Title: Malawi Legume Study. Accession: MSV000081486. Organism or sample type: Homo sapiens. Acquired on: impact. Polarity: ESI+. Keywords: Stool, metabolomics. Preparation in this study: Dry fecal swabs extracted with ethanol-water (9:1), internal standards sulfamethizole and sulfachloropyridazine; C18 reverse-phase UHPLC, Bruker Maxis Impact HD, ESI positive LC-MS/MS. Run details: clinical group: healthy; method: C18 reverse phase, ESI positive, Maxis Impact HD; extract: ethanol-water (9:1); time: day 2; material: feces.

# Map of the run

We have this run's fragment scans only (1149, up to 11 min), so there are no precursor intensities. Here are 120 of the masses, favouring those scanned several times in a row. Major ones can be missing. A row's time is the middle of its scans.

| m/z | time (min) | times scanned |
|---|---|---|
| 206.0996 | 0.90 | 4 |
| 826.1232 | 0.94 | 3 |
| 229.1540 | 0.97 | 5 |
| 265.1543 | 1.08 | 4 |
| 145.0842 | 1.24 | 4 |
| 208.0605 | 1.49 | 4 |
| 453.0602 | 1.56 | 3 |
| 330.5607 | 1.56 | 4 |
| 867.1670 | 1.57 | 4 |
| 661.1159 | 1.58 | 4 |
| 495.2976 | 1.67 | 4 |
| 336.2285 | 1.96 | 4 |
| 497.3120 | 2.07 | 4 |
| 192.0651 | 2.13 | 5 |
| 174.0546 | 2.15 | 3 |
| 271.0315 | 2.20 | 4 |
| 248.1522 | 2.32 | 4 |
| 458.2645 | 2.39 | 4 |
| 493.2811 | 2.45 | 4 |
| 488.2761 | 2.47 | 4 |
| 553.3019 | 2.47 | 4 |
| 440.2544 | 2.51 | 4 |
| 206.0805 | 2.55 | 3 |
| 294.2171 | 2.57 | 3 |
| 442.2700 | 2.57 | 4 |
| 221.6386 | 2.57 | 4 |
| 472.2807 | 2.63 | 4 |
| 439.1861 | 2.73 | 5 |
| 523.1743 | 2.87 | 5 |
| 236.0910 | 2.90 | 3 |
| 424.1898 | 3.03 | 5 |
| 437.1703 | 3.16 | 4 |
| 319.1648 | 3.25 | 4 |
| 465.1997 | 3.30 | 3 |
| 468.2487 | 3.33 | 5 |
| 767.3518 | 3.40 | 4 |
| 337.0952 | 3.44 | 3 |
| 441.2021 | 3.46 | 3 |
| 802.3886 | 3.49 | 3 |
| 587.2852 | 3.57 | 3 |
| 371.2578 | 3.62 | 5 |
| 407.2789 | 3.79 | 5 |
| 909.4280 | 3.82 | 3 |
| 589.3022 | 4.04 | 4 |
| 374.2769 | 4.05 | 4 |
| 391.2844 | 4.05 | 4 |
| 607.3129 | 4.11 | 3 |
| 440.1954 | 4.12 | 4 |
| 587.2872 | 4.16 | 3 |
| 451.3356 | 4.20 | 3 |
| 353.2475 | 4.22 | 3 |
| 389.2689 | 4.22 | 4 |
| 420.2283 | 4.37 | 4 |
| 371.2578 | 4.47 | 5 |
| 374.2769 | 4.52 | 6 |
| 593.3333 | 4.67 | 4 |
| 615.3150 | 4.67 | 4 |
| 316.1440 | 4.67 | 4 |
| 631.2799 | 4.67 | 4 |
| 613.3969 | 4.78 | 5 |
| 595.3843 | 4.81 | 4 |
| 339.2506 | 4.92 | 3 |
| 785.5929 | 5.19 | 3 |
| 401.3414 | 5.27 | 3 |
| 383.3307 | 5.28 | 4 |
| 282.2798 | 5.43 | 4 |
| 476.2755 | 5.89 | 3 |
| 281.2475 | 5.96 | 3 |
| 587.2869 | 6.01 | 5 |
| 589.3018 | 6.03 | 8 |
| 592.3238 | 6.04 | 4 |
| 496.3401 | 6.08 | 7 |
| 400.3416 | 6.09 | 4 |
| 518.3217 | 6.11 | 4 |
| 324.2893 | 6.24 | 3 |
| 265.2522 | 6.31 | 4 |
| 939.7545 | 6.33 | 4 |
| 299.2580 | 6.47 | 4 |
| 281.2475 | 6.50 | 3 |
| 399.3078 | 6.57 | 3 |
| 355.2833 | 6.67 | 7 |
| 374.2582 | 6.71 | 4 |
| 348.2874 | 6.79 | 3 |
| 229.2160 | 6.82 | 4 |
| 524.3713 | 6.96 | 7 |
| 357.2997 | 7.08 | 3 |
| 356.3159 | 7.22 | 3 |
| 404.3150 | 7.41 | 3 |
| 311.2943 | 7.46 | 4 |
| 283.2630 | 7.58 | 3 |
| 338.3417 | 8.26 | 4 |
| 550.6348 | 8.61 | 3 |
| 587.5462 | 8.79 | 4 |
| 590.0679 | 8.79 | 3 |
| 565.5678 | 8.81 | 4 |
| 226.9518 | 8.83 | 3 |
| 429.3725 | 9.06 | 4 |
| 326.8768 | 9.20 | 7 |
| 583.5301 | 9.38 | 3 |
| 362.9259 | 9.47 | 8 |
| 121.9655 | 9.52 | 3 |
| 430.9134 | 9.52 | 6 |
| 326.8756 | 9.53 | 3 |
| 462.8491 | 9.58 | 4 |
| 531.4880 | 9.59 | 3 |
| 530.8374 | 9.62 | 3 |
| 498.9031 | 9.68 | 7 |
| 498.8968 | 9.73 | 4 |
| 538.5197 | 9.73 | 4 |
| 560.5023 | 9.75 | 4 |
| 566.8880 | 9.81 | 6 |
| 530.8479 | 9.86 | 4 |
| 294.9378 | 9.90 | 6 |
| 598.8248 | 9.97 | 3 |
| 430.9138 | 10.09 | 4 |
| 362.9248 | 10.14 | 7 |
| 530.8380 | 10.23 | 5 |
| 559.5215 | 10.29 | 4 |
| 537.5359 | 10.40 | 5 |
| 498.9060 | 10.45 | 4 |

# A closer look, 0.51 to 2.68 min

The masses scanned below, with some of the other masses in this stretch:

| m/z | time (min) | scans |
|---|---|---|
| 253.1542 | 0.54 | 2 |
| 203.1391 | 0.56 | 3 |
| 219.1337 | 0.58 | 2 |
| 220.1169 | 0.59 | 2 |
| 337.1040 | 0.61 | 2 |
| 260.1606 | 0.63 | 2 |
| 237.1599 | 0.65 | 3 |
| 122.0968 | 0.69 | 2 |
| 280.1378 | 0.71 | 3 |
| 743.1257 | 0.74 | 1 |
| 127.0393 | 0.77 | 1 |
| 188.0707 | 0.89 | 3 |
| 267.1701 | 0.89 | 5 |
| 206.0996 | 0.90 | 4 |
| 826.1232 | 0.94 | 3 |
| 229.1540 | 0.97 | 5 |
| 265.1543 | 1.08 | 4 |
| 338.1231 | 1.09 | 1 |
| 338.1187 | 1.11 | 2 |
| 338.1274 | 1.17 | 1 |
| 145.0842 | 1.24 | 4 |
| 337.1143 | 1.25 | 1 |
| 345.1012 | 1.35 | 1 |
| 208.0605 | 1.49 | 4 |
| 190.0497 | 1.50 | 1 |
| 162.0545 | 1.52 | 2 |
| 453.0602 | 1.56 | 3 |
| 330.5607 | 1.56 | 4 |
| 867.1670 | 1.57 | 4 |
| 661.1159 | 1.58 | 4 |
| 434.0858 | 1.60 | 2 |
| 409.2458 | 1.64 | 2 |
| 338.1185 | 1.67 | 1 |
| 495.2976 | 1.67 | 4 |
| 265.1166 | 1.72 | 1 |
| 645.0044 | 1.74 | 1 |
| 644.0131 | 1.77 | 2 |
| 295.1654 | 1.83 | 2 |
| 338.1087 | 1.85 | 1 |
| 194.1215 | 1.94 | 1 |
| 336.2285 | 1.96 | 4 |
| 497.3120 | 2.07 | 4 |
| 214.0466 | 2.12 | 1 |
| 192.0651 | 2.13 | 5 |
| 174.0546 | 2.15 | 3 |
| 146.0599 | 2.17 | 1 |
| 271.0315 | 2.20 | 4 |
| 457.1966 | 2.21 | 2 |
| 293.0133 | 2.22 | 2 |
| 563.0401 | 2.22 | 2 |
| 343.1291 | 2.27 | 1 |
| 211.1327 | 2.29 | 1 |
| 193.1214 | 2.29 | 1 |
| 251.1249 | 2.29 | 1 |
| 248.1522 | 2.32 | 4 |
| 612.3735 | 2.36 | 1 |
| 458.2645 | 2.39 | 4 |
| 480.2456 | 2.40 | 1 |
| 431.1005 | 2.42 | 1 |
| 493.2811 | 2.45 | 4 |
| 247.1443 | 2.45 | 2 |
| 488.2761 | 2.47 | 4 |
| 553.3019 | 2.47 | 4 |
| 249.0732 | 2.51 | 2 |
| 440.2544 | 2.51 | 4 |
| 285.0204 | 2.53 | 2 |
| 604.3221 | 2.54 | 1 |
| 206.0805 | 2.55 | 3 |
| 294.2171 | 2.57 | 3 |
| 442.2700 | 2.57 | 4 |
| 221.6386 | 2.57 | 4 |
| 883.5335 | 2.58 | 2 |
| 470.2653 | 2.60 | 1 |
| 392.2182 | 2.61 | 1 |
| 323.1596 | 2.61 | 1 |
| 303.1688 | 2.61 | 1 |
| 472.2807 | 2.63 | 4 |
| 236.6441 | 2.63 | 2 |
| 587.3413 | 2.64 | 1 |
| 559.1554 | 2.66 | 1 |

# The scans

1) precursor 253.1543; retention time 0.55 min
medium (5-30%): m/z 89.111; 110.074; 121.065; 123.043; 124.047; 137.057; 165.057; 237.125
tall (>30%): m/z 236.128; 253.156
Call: C13H21N2O3+; most likely C13H20N2O3 as [M+H]+. No structure assigned. (p = 0.77).
Fragment ions: 253.156 = C13H21N2O3+ (precursor); 236.128 = C13H18NO3+ (loss of NH3); 123.043 = C7H7O2+ (loss of C6H14N2O); 121.065 = C8H9O+ (loss of C5H12N2O2)
Possible structures for C13H20N2O3 [M+H]+ (probability): N-(4-aminobutyl)-3-(3,4-dihydroxyphenyl)propanimidic acid, NCCCCNC(=O)CCc1ccc(O)c(O)c1 (21%); N-(4-aminobutyl)-3,5-dimethoxybenzamide, COc1cc(OC)cc(C(=O)NCCCCN)c1 (5%); NCCCCNC(=O)CCc1cc(O)cc(O)c1 (in silico) (3%); none of these (71%)

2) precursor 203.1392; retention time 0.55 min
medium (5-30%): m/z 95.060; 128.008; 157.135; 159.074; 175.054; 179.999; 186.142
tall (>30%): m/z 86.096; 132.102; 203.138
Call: Tentatively Ala-Leu, CC(C)CC(NC(=O)C(C)N)C(=O)O or a related isomer (C9H18N2O3, [M+H]+). (p = 0.53). Class: Carboxylic acids and derivatives.
Fragment ions: 203.138 = C9H19N2O3+ (precursor); 132.102 = C6H14NO2+ (loss of C3H5NO); 95.060 = C5H7N2+; 86.096 = C5H12N+ (loss of C4H7NO3)
Possible structures for C9H18N2O3 [M+H]+ (probability): Ala-Leu, CC(C)CC(NC(=O)C(C)N)C(=O)O (33%); Ala-Ile, CCC(C)C(NC(=O)C(C)N)C(=O)O (19%); none of these (48%)

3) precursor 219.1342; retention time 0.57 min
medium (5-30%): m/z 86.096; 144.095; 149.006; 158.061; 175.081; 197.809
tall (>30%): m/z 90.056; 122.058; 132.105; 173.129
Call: Mass differences fit CH2O2 to 173.129. Small ions: 173.129 C8H17N2O2+.

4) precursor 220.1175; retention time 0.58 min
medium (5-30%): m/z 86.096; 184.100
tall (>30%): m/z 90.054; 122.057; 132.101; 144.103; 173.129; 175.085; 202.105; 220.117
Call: The ion is C9H18NO5+.

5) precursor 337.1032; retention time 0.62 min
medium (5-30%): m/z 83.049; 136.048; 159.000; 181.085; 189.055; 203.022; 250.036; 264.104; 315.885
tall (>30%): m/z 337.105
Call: Tentative composition C18H18NaO5+. Another ion of the same compound would help confirm this.

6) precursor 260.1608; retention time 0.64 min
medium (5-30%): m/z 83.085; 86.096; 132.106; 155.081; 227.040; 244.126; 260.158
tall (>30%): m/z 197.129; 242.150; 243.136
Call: The ion is C11H22N3O4+. This scan alone may not settle the call.

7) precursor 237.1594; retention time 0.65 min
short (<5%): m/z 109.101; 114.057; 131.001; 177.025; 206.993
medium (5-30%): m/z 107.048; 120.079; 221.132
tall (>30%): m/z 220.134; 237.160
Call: Tentative composition C13H21N2O2+.

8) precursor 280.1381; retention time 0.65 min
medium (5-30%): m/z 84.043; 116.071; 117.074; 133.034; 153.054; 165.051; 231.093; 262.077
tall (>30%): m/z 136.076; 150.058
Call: Small ions: 136.076 C8H10NO+, 116.071 C5H10NO2+.

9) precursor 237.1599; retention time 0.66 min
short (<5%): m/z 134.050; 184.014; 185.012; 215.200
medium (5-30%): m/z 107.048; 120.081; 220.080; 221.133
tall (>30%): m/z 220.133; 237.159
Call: Tentative composition C13H21N2O2+. (p = 0.68).
Fragment ions: 237.159 = C13H21N2O2+ (precursor); 220.133 = C13H18NO2+ (loss of NH3); 120.081 = C8H10N+ (loss of C5H11NO2); 107.048 = C7H7O+ (loss of C6H14N2O)

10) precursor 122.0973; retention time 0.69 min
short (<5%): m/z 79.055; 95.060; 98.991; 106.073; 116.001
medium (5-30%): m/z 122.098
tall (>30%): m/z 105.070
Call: Mass differences fit NH3 to 105.070. Small ions: 105.070 C8H9+.

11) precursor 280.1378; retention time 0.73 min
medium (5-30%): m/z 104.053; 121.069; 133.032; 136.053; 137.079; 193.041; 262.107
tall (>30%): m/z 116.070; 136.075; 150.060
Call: Small ions: 136.075 C8H10NO+.

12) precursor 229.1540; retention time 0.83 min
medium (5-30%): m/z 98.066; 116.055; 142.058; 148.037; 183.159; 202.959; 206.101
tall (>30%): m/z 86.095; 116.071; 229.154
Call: C11H21N2O3+; most likely C11H20N2O3 as [M+H]+. No structure assigned.

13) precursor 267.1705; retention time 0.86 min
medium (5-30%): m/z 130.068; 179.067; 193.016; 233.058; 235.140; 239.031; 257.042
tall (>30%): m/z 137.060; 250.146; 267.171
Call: Tentative composition C14H23N2O3+. This scan alone may not settle the call.

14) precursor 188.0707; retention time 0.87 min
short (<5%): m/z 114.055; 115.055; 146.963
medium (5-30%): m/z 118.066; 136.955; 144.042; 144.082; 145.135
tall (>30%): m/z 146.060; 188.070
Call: The ion is C11H10NO2+.

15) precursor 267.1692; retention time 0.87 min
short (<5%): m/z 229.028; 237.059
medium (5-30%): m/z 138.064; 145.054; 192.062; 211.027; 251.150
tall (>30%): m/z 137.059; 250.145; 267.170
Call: Tentative composition C14H23N2O3+. This scan alone may not settle the call.

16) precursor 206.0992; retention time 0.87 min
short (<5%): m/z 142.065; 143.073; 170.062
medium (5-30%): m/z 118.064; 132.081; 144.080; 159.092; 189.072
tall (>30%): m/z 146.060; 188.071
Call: Small ions: 144.080 C10H10N+, 132.081 C9H10N+.

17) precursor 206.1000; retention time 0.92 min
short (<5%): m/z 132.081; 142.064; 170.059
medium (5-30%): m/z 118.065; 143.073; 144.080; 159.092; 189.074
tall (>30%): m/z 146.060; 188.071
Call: Small ions: 144.080 C10H10N+, 118.065 C8H8N+.

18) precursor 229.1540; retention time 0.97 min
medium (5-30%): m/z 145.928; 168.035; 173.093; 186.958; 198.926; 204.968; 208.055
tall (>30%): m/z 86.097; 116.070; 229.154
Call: C11H21N2O3+; most likely C11H20N2O3 as [M+H]+. No structure assigned. (p = 0.89). Class: Carboxylic acids and derivatives.
Fragment ions: 229.154 = C11H21N2O3+ (precursor); 116.070 = C5H10NO2+ (loss of C6H11NO); 86.097 = C5H12N+ (loss of C6H9NO3)

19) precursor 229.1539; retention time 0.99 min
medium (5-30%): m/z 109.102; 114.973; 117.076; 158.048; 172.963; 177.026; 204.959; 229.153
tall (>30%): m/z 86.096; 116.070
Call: C11H21N2O3+; most likely C11H20N2O3 as [M+H]+. No structure assigned. (p = 0.89). Class: Carboxylic acids and derivatives.
Fragment ions: 229.153 = C11H21N2O3+ (precursor); 116.070 = C5H10NO2+ (loss of C6H11NO); 86.096 = C5H12N+ (loss of C6H9NO3)
Possible structures for C11H20N2O3 [M+H]+ (probability): H-Ile-Pro-OH, CCC(C)C(N)C(=O)N1CCCC1C(=O)O (21%); Leucylproline, CC(C)CC(N)C(=O)N1CCCC1C(=O)O (11%); none of these (68%)

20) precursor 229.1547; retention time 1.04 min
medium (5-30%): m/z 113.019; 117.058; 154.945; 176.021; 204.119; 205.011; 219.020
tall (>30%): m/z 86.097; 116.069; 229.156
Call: The ion is C11H21N2O3+. This scan alone may not settle the call.

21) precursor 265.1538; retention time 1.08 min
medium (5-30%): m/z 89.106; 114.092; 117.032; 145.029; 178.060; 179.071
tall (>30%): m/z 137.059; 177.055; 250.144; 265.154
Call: Tentatively Feruloylputrescine, COc1cc(C=CC(=O)NCCCCN)ccc1O or a related isomer (C14H20N2O3, [M+H]+). This scan alone may not settle the call. (p = 0.69).
Fragment ions: 265.154 = C14H21N2O3+ (precursor); 177.055 = C10H9O3+ (loss of C4H12N2); 145.029 = C9H5O2+; 137.059 = C8H9O2+ (loss of C6H12N2O); 89.106 = C4H13N2+ (loss of C10H8O3)
Possible structures for C14H20N2O3 [M+H]+ (probability): Feruloylputrescine, COc1cc(C=CC(=O)NCCCCN)ccc1O (40%); COc1ccc(C=CC(=O)NCCCCN)cc1O (17%); none of these (43%)

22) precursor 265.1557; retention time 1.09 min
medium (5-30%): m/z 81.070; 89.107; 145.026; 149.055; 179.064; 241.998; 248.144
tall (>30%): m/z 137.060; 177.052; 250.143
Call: Small ions: 137.060 C8H9O2+, 89.107 C4H13N2+, 81.070 C6H9+.

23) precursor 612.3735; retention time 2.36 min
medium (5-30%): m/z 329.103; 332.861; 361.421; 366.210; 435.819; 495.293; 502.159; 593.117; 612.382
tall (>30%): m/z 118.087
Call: Unknown.

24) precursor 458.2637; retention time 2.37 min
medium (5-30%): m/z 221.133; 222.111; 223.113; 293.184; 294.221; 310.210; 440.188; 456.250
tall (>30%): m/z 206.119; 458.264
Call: The ion is C25H36N3O5+. This scan alone may not settle the call.

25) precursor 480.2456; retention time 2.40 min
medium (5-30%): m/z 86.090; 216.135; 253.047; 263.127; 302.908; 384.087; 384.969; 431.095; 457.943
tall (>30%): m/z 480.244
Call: The ion is C25H35N3NaO5+. Another ion of the same compound would help confirm this.

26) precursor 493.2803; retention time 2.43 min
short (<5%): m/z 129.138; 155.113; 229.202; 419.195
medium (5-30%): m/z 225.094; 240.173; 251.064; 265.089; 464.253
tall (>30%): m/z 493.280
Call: The ion is C28H37N4O4+. This scan alone may not settle the call.

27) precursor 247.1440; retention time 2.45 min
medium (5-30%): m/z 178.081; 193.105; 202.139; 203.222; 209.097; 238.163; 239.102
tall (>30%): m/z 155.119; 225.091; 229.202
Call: Tentative composition C14H19N2O2+. This scan alone may not settle the call. Some main peaks are unassigned, so the spectrum may be mixed.

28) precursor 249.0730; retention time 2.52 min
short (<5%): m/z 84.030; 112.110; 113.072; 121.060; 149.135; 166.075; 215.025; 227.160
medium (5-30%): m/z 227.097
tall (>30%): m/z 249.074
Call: Tentative composition C11H14NaO5+. Possibly formed in the source.

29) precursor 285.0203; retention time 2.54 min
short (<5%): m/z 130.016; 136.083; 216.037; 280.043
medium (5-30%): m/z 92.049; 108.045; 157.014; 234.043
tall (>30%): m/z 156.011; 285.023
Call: Tentatively Sulfachloropyridazine, Nc1ccc(S(=O)(=O)Nc2ccc(Cl)nn2)cc1 (C10H9ClN4O2S, [M+H]+). (p = 0.52). Class: Benzene and substituted derivatives. This scan alone may not settle the call.
Fragment ions: 285.023 = C10H10ClN4O2S+ (precursor); 156.011 = C6H6NO2S+ (loss of C4H4ClN3); 108.045 = C6H6NO+ (loss of C4H4ClN3OS); 92.049 = C6H6N+ (loss of C4H4ClN3O2S)
Possible structures for C10H9ClN4O2S [M+H]+ (probability): Sulfachloropyridazine, Nc1ccc(S(=O)(=O)Nc2ccc(Cl)nn2)cc1 (52%); Sulfaclozine, Nc1ccc(S(=O)(=O)Nc2cncc(Cl)n2)cc1 (33%); none of these (15%)

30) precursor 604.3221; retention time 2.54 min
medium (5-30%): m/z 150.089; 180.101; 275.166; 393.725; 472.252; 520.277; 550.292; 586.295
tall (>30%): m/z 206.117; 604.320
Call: Tentative formulas, best first: C31H46N3O9+, score 0.10. Mass differences fit 3 H2O to 550.292.

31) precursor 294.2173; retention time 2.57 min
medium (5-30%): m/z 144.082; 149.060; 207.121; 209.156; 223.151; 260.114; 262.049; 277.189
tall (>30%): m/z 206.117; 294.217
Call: C16H28N3O2+; most likely C16H27N3O2 as [M+H]+. No structure assigned. (p = 0.80).
Fragment ions: 294.217 = C16H28N3O2+ (precursor); 206.117 = C12H16NO2+ (loss of C4H12N2); 149.060 = C9H9O2+ (loss of C7H19N3)
Possible structures for C16H27N3O2 [M+H]+ (probability): Cc1ccc(OCC(=O)NCCCNCCCCN)cc1 (in silico) (5%); COc1cc(C(=O)NCCCNCCCCN)ccc1C (in silico) (5%); NCCCCNCCCNC(=O)CCc1ccc(O)cc1 (in silico) (4%); none of these (86%)

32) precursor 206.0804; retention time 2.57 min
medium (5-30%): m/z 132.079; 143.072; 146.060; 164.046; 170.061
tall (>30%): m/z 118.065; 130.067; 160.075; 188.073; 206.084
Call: Mass differences fit CH2O2 to 160.075, C2H4O2 to 146.060, C2H2O3 to 132.079. Small ions: 118.065 C8H8N+.

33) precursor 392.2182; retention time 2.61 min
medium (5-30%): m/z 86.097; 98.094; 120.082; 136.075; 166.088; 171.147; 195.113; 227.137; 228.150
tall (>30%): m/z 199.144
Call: Tentative composition C20H30N3O5+. (p = 0.55).
Fragment ions: 228.150 = C14H18N3+ (loss of C6H12O5); 199.144 = C10H19N2O2+ (loss of C10H11NO3); 195.113 = C10H15N2O2+ (loss of C10H15NO3); 136.075 = C8H10NO+; 86.097 = C5H12N+

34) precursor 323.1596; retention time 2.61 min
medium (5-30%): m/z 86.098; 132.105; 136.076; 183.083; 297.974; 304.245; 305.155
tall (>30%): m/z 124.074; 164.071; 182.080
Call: C16H23N2O5+; most likely C16H22N2O5 as [M+H]+. No structure assigned. (p = 0.77).
Fragment ions: 182.080 = C9H12NO3+ (loss of C7H11NO2); 164.071 = C9H10NO2+ (loss of C7H13NO3); 136.076 = C8H10NO+ (loss of C8H13NO4)

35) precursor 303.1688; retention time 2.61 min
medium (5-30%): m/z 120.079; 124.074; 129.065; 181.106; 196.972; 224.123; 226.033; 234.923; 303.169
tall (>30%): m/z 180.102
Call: C17H23N2O3+; most likely C17H22N2O3 as [M+H]+. No structure assigned. This scan alone may not settle the call. (p = 0.81).
Fragment ions: 303.169 = C17H23N2O3+ (precursor); 180.102 = C10H14NO2+ (loss of C7H9NO); 129.065 = C5H9N2O2+ (loss of C12H14O)

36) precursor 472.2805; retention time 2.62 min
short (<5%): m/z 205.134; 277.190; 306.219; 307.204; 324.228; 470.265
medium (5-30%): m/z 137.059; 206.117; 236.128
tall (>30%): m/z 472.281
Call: Tentative composition C26H38N3O5+. (p = 0.64).
Fragment ions: 472.281 = C26H38N3O5+ (precursor); 324.228 = C17H30N3O3+ (loss of C9H8O2); 307.204 = C20H25N3+•; 306.219 = C19H30O3+•; 236.128 = C13H18NO3+; 206.117 = C12H16NO2+; 205.134 = C12H17N2O+; 137.059 = C8H9O2+
Possible structures for C26H37N3O5 [M+H]+ (probability): COc1cc(CCC(=O)NCCCN(CCCCN)C(=O)CCc2ccc(O)cc2)ccc1O (in silico) (7%); COc1cc(CCC(=O)NCCCCNCCCNC(=O)CCc2ccc(O)cc2)ccc1O (in silico) (3%); none of these (90%)

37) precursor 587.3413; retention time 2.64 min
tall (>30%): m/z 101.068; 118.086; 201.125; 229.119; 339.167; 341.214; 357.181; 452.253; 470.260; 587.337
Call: Tentative composition C26H47N6O9+. This scan alone may not settle the call. (p = 0.77).
Fragment ions: 587.337 = C26H47N6O9+ (precursor); 470.260 = C21H36N5O7+ (loss of C5H11NO2); 341.214 = C11H29N6O6+; 339.167 = C15H23N4O5+; 229.119 = C11H13N6+; 118.086 = C5H12NO2+

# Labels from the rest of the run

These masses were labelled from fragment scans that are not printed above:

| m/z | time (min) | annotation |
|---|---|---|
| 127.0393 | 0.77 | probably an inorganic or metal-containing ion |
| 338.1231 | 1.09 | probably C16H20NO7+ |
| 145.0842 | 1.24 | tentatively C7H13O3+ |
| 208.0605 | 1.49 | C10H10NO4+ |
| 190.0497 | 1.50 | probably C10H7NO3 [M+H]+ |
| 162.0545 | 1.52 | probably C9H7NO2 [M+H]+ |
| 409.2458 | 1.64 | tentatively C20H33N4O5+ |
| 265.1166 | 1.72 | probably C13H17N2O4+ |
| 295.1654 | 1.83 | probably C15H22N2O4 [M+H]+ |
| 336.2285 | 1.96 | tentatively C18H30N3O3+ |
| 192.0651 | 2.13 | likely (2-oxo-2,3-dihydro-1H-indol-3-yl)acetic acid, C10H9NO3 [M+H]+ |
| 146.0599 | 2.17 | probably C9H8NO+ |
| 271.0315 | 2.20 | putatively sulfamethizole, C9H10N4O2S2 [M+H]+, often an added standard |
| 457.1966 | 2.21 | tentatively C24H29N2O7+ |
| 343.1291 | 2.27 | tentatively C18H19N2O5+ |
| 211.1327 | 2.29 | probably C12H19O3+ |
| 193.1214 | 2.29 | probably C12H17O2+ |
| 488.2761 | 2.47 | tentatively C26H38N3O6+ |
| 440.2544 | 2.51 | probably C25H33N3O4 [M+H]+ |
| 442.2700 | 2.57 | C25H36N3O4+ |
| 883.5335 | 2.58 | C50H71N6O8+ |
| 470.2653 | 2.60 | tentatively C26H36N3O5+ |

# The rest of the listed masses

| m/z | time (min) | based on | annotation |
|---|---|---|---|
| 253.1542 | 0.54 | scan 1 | probably C13H20N2O3 [M+H]+ |
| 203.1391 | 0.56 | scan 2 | tentatively Ala-Leu or an isomer, C9H18N2O3 [M+H]+ |
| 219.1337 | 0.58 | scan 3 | not assigned |
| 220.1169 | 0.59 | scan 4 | probably C9H18NO5+ |
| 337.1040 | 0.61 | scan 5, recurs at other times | tentatively C18H18NaO5+ (perhaps background, or a peak's tail) |
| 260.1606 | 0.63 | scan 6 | probably C11H22N3O4+ |
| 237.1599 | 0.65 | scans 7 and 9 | tentatively C13H21N2O2+ |
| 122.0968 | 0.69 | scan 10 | not assigned |
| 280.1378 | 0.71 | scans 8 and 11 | not assigned |
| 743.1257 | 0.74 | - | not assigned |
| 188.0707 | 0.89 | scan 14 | probably C11H10NO2+ |
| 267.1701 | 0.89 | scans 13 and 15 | tentatively C14H23N2O3+ |
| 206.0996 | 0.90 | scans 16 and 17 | not assigned |
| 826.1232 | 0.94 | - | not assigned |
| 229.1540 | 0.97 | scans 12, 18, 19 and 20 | probably C11H20N2O3 [M+H]+ |
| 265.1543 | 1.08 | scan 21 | tentatively Feruloylputrescine or an isomer, C14H20N2O3 [M+H]+ |
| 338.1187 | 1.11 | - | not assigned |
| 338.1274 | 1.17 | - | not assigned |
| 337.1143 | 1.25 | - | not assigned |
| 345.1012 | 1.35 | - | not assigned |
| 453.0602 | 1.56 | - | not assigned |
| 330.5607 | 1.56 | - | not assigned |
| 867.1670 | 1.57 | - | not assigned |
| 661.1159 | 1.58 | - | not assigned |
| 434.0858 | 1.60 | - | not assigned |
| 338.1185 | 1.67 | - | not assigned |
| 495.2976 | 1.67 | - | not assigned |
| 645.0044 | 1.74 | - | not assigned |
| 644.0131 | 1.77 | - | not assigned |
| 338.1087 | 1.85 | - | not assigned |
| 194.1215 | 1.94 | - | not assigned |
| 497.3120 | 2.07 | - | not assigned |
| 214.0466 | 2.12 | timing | probably [M+Na]+ of the molecule that gives 192.0651 (likely (2-oxo-2,3-dihydro-1H-indol-3-yl)acetic acid) |
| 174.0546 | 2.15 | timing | probably [M+H-H2O]+ of the molecule that gives 192.0651 (likely (2-oxo-2,3-dihydro-1H-indol-3-yl)acetic acid) |
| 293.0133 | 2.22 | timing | probably [M+Na]+ of the molecule that gives 271.0315 (putatively sulfamethizole), often an added standard |
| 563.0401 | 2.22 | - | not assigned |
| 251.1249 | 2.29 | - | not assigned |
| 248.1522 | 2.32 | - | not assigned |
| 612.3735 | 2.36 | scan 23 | not assigned |
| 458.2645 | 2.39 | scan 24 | probably C25H36N3O5+ |
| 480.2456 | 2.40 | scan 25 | probably C25H35N3NaO5+ |
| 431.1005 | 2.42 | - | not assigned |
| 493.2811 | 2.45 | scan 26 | probably C28H37N4O4+ |
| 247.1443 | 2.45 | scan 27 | tentatively C14H19N2O2+ (the spectrum may be mixed) |
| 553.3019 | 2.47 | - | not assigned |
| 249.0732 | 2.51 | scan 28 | tentatively C11H14NaO5+ |
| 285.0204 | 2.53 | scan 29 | tentatively Sulfachloropyridazine, C10H9ClN4O2S [M+H]+, often an added standard |
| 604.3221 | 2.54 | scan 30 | not assigned |
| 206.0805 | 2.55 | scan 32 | not assigned |
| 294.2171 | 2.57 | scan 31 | probably C16H27N3O2 [M+H]+ |
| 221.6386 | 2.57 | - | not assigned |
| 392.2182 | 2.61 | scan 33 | tentatively C20H30N3O5+ |
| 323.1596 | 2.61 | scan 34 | probably C16H22N2O5 [M+H]+ |
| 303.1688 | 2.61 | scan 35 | probably C17H22N2O3 [M+H]+ |
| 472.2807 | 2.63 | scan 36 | tentatively C26H38N3O5+ |
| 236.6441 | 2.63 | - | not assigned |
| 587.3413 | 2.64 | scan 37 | tentatively C26H47N6O9+ |
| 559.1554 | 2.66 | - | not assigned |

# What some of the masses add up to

- At 2.13 min, 3 masses probably come from one molecule, likely (2-oxo-2,3-dihydro-1H-indol-3-yl)acetic acid (C10H9NO3): 192.0651 [M+H]+, 214.0466 [M+Na]+ and 174.0546 [M+H-H2O]+.
- At 2.20 min, 2 masses probably come from one molecule, putatively sulfamethizole (C9H10N4O2S2), often an added standard: 271.0315 [M+H]+ and 293.0133 [M+Na]+.